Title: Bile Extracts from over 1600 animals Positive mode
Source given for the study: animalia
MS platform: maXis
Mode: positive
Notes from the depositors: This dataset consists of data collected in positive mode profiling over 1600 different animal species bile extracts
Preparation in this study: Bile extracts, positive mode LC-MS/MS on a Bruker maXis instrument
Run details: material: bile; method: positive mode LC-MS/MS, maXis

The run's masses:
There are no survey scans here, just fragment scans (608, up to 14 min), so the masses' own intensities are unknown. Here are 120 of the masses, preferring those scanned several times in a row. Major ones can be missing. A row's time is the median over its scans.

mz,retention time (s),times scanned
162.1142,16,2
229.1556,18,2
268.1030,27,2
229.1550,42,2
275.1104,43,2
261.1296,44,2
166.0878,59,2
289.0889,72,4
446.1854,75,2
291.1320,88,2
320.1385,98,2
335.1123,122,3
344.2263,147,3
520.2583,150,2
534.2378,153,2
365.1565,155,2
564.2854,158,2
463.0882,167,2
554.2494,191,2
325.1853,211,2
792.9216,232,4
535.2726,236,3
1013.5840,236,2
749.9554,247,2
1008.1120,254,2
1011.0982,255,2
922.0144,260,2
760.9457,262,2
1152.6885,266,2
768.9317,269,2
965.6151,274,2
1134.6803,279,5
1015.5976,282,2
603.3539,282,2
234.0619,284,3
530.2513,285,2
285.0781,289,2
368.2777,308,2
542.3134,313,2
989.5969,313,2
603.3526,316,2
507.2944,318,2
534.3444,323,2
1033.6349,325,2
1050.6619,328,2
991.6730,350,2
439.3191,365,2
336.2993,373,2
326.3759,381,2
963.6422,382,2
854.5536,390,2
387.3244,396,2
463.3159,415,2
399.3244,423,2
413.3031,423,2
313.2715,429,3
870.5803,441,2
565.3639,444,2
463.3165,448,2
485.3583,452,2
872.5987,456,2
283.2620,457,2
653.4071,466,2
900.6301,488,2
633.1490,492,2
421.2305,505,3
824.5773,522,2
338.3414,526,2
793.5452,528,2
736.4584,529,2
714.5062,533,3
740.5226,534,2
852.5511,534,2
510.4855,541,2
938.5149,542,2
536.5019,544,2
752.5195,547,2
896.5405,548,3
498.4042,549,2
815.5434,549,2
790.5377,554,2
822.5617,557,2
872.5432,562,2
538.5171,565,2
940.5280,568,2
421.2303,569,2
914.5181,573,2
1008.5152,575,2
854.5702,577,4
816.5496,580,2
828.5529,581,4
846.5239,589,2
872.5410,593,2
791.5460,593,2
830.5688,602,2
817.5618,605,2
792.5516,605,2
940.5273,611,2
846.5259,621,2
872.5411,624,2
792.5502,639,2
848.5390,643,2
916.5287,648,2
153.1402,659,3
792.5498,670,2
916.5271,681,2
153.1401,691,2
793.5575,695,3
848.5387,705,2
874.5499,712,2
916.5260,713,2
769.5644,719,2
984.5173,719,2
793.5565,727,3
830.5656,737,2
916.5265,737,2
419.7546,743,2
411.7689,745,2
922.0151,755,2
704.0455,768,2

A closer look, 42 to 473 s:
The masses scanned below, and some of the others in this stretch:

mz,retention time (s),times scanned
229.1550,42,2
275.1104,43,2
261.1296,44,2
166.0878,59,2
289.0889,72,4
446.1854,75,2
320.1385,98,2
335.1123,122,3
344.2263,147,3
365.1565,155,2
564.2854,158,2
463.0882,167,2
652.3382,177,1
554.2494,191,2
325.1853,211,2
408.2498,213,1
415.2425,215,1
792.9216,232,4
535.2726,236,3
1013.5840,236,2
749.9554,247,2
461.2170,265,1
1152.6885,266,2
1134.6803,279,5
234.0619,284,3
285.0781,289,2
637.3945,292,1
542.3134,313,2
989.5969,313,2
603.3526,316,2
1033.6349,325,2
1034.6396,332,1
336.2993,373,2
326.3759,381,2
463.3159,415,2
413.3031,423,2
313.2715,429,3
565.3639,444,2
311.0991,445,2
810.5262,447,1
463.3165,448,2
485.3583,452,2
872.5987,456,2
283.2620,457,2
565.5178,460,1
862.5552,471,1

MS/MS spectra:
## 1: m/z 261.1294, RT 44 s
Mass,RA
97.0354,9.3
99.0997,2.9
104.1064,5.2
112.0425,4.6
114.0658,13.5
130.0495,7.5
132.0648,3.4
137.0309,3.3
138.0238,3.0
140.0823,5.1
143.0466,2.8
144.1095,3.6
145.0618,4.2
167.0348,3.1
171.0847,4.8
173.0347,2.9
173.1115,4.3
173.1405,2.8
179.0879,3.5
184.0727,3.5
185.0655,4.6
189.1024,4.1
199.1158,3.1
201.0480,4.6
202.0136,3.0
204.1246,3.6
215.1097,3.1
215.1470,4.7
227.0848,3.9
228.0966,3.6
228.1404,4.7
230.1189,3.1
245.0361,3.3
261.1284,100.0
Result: Unassigned.

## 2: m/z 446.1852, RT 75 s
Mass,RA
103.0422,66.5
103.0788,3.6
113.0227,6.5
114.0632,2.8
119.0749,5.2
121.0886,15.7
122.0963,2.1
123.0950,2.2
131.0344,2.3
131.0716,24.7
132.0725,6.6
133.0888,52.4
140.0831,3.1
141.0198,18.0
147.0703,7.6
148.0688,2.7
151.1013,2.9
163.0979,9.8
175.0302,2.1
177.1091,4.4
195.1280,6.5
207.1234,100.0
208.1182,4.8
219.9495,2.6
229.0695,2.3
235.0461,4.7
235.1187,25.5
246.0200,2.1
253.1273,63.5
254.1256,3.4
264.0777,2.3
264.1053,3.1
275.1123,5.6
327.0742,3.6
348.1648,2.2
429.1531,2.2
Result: By mass alone: 113.0227 C5H5O3+.

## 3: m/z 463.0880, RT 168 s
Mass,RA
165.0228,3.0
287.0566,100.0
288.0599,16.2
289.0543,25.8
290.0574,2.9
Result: Ion C21H20ClN2O8+, likely [M+H]+ of C21H19ClN2O8; structure open. Confidence 0.77.
Structure candidates for C21H19ClN2O8 [M+H]+, most likely first: 26% Oxazepam glucuronide, O=C1Nc2ccc(Cl)cc2C(c2ccccc2)=NC1OC1OC(C(=O)O)C(O)C(O)C1O | 74% none of these
Peaks: 287.0566 C15H12ClN2O2+ | 289.0543 C18H10ClN2+

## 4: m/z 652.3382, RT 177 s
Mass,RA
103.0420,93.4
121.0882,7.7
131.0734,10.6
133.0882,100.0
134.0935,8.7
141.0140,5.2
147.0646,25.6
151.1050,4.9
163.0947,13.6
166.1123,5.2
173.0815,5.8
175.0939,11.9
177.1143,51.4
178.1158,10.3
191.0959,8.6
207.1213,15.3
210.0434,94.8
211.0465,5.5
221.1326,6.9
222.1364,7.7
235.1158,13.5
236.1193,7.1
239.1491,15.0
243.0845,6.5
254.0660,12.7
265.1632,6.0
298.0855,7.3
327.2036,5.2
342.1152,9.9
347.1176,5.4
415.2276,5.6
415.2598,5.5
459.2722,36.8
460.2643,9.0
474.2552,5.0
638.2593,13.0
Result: Best ion formula, uncertain: C26H54NO17+. Another ion of the same compound would help confirm this. Confidence 0.73.
Peaks: 147.0646 C6H11O4+ | 173.0815 C8H13O4+ | 177.1143 C11H15NO+• | 207.1213 C9H19O5+ | 221.1326 C17H17+ | 235.1158 C10H19O6+ | 239.1491 C10H23O6+ | 243.0845 C11H15O6+ | 254.0660 C11H12NO6+ | 265.1632 C12H25O6+ | 298.0855 C20H12NO2+ | 347.1176 C11H23O12+ | 474.2552 C19H40NO12+

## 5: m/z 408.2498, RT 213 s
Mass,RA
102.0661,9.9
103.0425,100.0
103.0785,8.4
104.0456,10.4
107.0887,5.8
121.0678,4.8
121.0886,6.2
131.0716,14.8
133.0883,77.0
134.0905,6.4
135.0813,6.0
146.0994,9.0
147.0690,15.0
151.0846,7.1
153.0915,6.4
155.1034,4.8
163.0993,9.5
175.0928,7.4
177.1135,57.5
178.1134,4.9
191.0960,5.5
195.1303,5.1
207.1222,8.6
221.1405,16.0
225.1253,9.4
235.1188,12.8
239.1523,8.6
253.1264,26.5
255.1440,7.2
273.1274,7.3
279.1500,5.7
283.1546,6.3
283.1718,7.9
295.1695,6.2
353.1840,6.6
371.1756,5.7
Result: Tentatively Cc1cc(N2CCOCC2)ccc1Nc1nc(NC2CCCCC2)c2[nH]cnc2n1 or a related isomer (C22H29N7O, [M+H]+). Confidence 0.61.
Structure candidates for C22H29N7O [M+H]+, most likely first: 47% Cc1cc(N2CCOCC2)ccc1Nc1nc(NC2CCCCC2)c2[nH]cnc2n1 | 53% none of these
Peaks: 102.0661 C3H8N3O+ | 103.0425 C7H5N+• | 131.0716 C9H9N+• | 135.0813 C9H11O+ | 235.1188 C9H13N7O+• | 239.1523 C16H19N2+ | 279.1500 C18H19N2O+ | 283.1546 C16H19N4O+

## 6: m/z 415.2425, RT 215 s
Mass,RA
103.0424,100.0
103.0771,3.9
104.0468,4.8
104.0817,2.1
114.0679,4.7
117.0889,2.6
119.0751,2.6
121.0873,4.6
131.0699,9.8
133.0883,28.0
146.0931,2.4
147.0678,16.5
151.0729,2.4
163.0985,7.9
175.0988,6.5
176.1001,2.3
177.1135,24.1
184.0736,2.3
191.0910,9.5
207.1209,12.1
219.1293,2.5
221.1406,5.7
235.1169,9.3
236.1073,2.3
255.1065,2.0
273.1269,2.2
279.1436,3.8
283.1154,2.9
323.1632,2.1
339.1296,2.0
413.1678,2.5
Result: Formula candidates: C20H35N2O7+, score 0.10.

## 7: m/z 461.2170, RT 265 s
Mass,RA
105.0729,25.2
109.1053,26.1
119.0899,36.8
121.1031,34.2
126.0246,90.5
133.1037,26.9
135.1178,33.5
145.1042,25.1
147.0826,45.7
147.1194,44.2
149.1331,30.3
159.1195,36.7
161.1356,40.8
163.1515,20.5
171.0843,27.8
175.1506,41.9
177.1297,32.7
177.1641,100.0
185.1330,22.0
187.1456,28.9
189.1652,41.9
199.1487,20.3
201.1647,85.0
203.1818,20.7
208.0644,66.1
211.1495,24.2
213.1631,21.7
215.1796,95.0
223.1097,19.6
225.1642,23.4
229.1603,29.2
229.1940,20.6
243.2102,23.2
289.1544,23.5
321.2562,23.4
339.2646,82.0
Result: Composition C25H33O8+; not identified further. A better scan would help confirm this. Much of the strong signal is not assigned to this ion.

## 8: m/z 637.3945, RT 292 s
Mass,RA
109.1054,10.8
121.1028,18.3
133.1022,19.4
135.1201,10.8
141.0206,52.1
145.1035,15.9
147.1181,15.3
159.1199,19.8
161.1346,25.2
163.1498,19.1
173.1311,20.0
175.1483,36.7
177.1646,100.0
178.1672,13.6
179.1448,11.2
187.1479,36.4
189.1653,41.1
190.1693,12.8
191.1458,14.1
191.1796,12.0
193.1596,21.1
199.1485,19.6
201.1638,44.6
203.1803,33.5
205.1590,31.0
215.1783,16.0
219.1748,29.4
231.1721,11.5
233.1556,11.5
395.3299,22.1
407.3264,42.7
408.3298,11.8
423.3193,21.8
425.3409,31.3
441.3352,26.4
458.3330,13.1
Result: Best ion formula, uncertain: C35H57O10+. Confidence 0.86.
Peaks: 133.1022 C10H13+ | 173.1311 C13H17+ | 175.1483 C13H19+ | 177.1646 C13H21+ | 187.1479 C14H19+ | 191.1796 C14H23+ | 193.1596 C13H21O+ | 199.1485 C15H19+ | 201.1638 C15H21+ | 203.1803 C15H23+ | 205.1590 C14H21O+ | 215.1783 C16H23+ | 219.1748 C15H23O+ | 395.3299 C28H43O+ | 425.3409 C29H45O2+ | 441.3352 C29H45O3+

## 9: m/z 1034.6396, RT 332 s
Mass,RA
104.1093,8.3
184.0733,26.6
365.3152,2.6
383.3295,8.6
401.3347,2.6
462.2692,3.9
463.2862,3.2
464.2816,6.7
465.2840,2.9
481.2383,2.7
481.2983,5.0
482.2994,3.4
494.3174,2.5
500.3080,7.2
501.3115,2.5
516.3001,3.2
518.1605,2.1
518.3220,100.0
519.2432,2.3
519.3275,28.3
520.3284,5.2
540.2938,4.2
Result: Best ion formula, uncertain: C54H97O14S2+. What was isolated is the M+1 isotope of that ion. Confidence 0.69.

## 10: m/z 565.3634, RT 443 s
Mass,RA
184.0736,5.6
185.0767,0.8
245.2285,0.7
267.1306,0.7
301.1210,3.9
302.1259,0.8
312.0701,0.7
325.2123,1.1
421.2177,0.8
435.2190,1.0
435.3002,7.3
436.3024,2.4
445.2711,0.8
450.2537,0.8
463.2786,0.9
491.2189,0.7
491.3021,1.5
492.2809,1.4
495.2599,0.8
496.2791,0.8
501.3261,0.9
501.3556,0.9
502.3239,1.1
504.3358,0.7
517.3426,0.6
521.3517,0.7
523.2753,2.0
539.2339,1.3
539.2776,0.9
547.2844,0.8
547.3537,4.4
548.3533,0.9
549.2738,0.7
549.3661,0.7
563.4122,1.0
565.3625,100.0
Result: Precursor loses H2O to 547.3537. Formula candidates: C31H53N2O5S+, score 0.28; C27H53N2O10+, score 0.12.

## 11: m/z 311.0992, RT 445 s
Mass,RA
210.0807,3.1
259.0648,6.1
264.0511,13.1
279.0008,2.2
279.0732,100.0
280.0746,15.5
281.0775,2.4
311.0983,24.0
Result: [M+H]+ of C15H13F3N2O2; best candidate, uncertain: COC(=O)c1cccnc1Nc1cccc(C(F)(F)F)c1C. Confidence 0.54.
Structure candidates for C15H13F3N2O2 [M+H]+, most likely first: 54% COC(=O)c1cccnc1Nc1cccc(C(F)(F)F)c1C | 46% none of these
Peaks: 264.0511 C13H7F3N2O+• | 279.0732 C14H10F3N2O+ (CH4O lost) | 311.0983 C15H14F3N2O2+ (precursor)

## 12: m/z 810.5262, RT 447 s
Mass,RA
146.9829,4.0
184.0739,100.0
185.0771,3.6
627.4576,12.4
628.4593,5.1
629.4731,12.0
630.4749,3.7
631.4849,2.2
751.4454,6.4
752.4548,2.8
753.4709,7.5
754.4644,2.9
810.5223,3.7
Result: Best ion formula, uncertain: C42H78NNaO10P+. Another ion of the same compound would help confirm this. Confidence 0.54.
Peaks: 751.4454 C39H69NaO10P+ (C3H9N lost) | 753.4709 C39H71NaO10P+ (C3H7N lost) | 810.5223 C42H78NNaO10P+ (precursor)

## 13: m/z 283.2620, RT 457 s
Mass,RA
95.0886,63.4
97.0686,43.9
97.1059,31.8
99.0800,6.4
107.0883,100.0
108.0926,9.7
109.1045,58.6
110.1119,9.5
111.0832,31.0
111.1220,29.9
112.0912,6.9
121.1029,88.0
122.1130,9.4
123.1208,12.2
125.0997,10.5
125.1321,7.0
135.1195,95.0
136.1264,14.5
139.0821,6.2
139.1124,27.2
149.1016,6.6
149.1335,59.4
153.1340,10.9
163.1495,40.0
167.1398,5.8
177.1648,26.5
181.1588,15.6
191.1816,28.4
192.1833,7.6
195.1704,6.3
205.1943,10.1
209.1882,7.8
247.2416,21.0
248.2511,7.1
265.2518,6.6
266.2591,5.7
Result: Best ion formula, uncertain: C18H35O2+. A better scan would help confirm this. Much of the strong signal is not assigned to this ion.

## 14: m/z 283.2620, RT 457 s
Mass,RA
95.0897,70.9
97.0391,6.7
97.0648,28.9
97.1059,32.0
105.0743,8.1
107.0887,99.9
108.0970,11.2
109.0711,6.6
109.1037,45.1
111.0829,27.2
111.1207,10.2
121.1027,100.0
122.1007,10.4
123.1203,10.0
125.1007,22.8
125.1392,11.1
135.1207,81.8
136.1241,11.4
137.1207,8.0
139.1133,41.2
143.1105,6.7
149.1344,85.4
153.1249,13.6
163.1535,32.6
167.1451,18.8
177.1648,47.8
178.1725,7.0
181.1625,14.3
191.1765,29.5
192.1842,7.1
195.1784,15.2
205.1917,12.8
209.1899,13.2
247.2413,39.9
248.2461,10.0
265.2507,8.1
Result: Best ion formula, uncertain: C18H35O2+. A better scan would help confirm this. Much of the strong signal is not assigned to this ion.

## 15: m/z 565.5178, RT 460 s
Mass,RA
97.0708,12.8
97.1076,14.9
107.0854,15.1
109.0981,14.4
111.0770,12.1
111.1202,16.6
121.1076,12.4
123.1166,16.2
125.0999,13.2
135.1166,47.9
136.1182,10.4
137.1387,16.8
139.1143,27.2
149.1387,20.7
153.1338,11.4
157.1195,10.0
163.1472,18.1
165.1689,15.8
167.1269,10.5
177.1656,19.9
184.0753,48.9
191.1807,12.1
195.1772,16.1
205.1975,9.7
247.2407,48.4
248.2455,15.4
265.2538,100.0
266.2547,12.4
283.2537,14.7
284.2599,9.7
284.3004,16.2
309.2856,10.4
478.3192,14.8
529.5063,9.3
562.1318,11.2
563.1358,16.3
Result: By mass alone: 149.1387 C5H17N4O+, 135.1166 C10H15+, 123.1166 C9H15+, 107.0854 C8H11+.

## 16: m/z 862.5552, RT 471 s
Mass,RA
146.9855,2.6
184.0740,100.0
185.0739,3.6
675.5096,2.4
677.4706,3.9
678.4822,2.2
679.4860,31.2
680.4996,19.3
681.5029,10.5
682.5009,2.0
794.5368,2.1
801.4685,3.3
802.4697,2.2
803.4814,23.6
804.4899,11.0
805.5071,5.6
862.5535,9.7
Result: Best ion formula, uncertain: C46H82NNaO10P+. Another ion of the same compound would help confirm this. Confidence 0.79.
Peaks: 803.4814 C43H73NaO10P+ (C3H9N lost) | 804.4899 C43H74NaO10P+• | 862.5535 C46H82NNaO10P+ (precursor)

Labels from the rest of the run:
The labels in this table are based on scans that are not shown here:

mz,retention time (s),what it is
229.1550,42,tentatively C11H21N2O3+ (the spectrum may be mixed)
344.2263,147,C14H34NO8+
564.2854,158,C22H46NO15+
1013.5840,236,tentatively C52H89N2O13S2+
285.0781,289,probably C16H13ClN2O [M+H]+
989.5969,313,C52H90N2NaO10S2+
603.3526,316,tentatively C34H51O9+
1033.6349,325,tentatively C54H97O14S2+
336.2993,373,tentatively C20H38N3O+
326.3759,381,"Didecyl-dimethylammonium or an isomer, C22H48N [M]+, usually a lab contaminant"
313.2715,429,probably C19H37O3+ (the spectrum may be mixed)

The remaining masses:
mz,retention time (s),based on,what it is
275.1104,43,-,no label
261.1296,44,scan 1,no label
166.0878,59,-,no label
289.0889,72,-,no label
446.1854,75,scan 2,no label
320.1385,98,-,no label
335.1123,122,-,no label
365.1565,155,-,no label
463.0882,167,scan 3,probably C21H19ClN2O8 [M+H]+
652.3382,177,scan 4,tentatively C26H54NO17+
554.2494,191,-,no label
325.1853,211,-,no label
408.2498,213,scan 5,"tentatively Cc1cc(N2CCOCC2)ccc1Nc1nc(NC2CCCCC2)c2[nH]cnc2n1 or an isomer, C22H29N7O [M+H]+"
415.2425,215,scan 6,no label
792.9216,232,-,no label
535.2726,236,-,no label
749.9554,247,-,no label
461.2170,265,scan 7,probably C25H33O8+ (the spectrum may be mixed)
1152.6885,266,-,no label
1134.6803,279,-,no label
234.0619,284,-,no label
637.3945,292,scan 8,tentatively C35H57O10+
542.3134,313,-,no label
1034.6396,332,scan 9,perhaps an isotope peak of C54H97O14S2+
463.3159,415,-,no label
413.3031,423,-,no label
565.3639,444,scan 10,no label
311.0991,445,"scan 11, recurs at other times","tentatively COC(=O)c1cccnc1Nc1cccc(C(F)(F)F)c1C, C15H13F3N2O2 [M+H]+ (perhaps background, or a peak's tail)"
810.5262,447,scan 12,tentatively C42H78NNaO10P+
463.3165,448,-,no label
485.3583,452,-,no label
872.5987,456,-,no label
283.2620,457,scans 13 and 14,tentatively C18H35O2+ (the spectrum may be mixed)
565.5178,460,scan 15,no label
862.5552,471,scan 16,tentatively C46H82NNaO10P+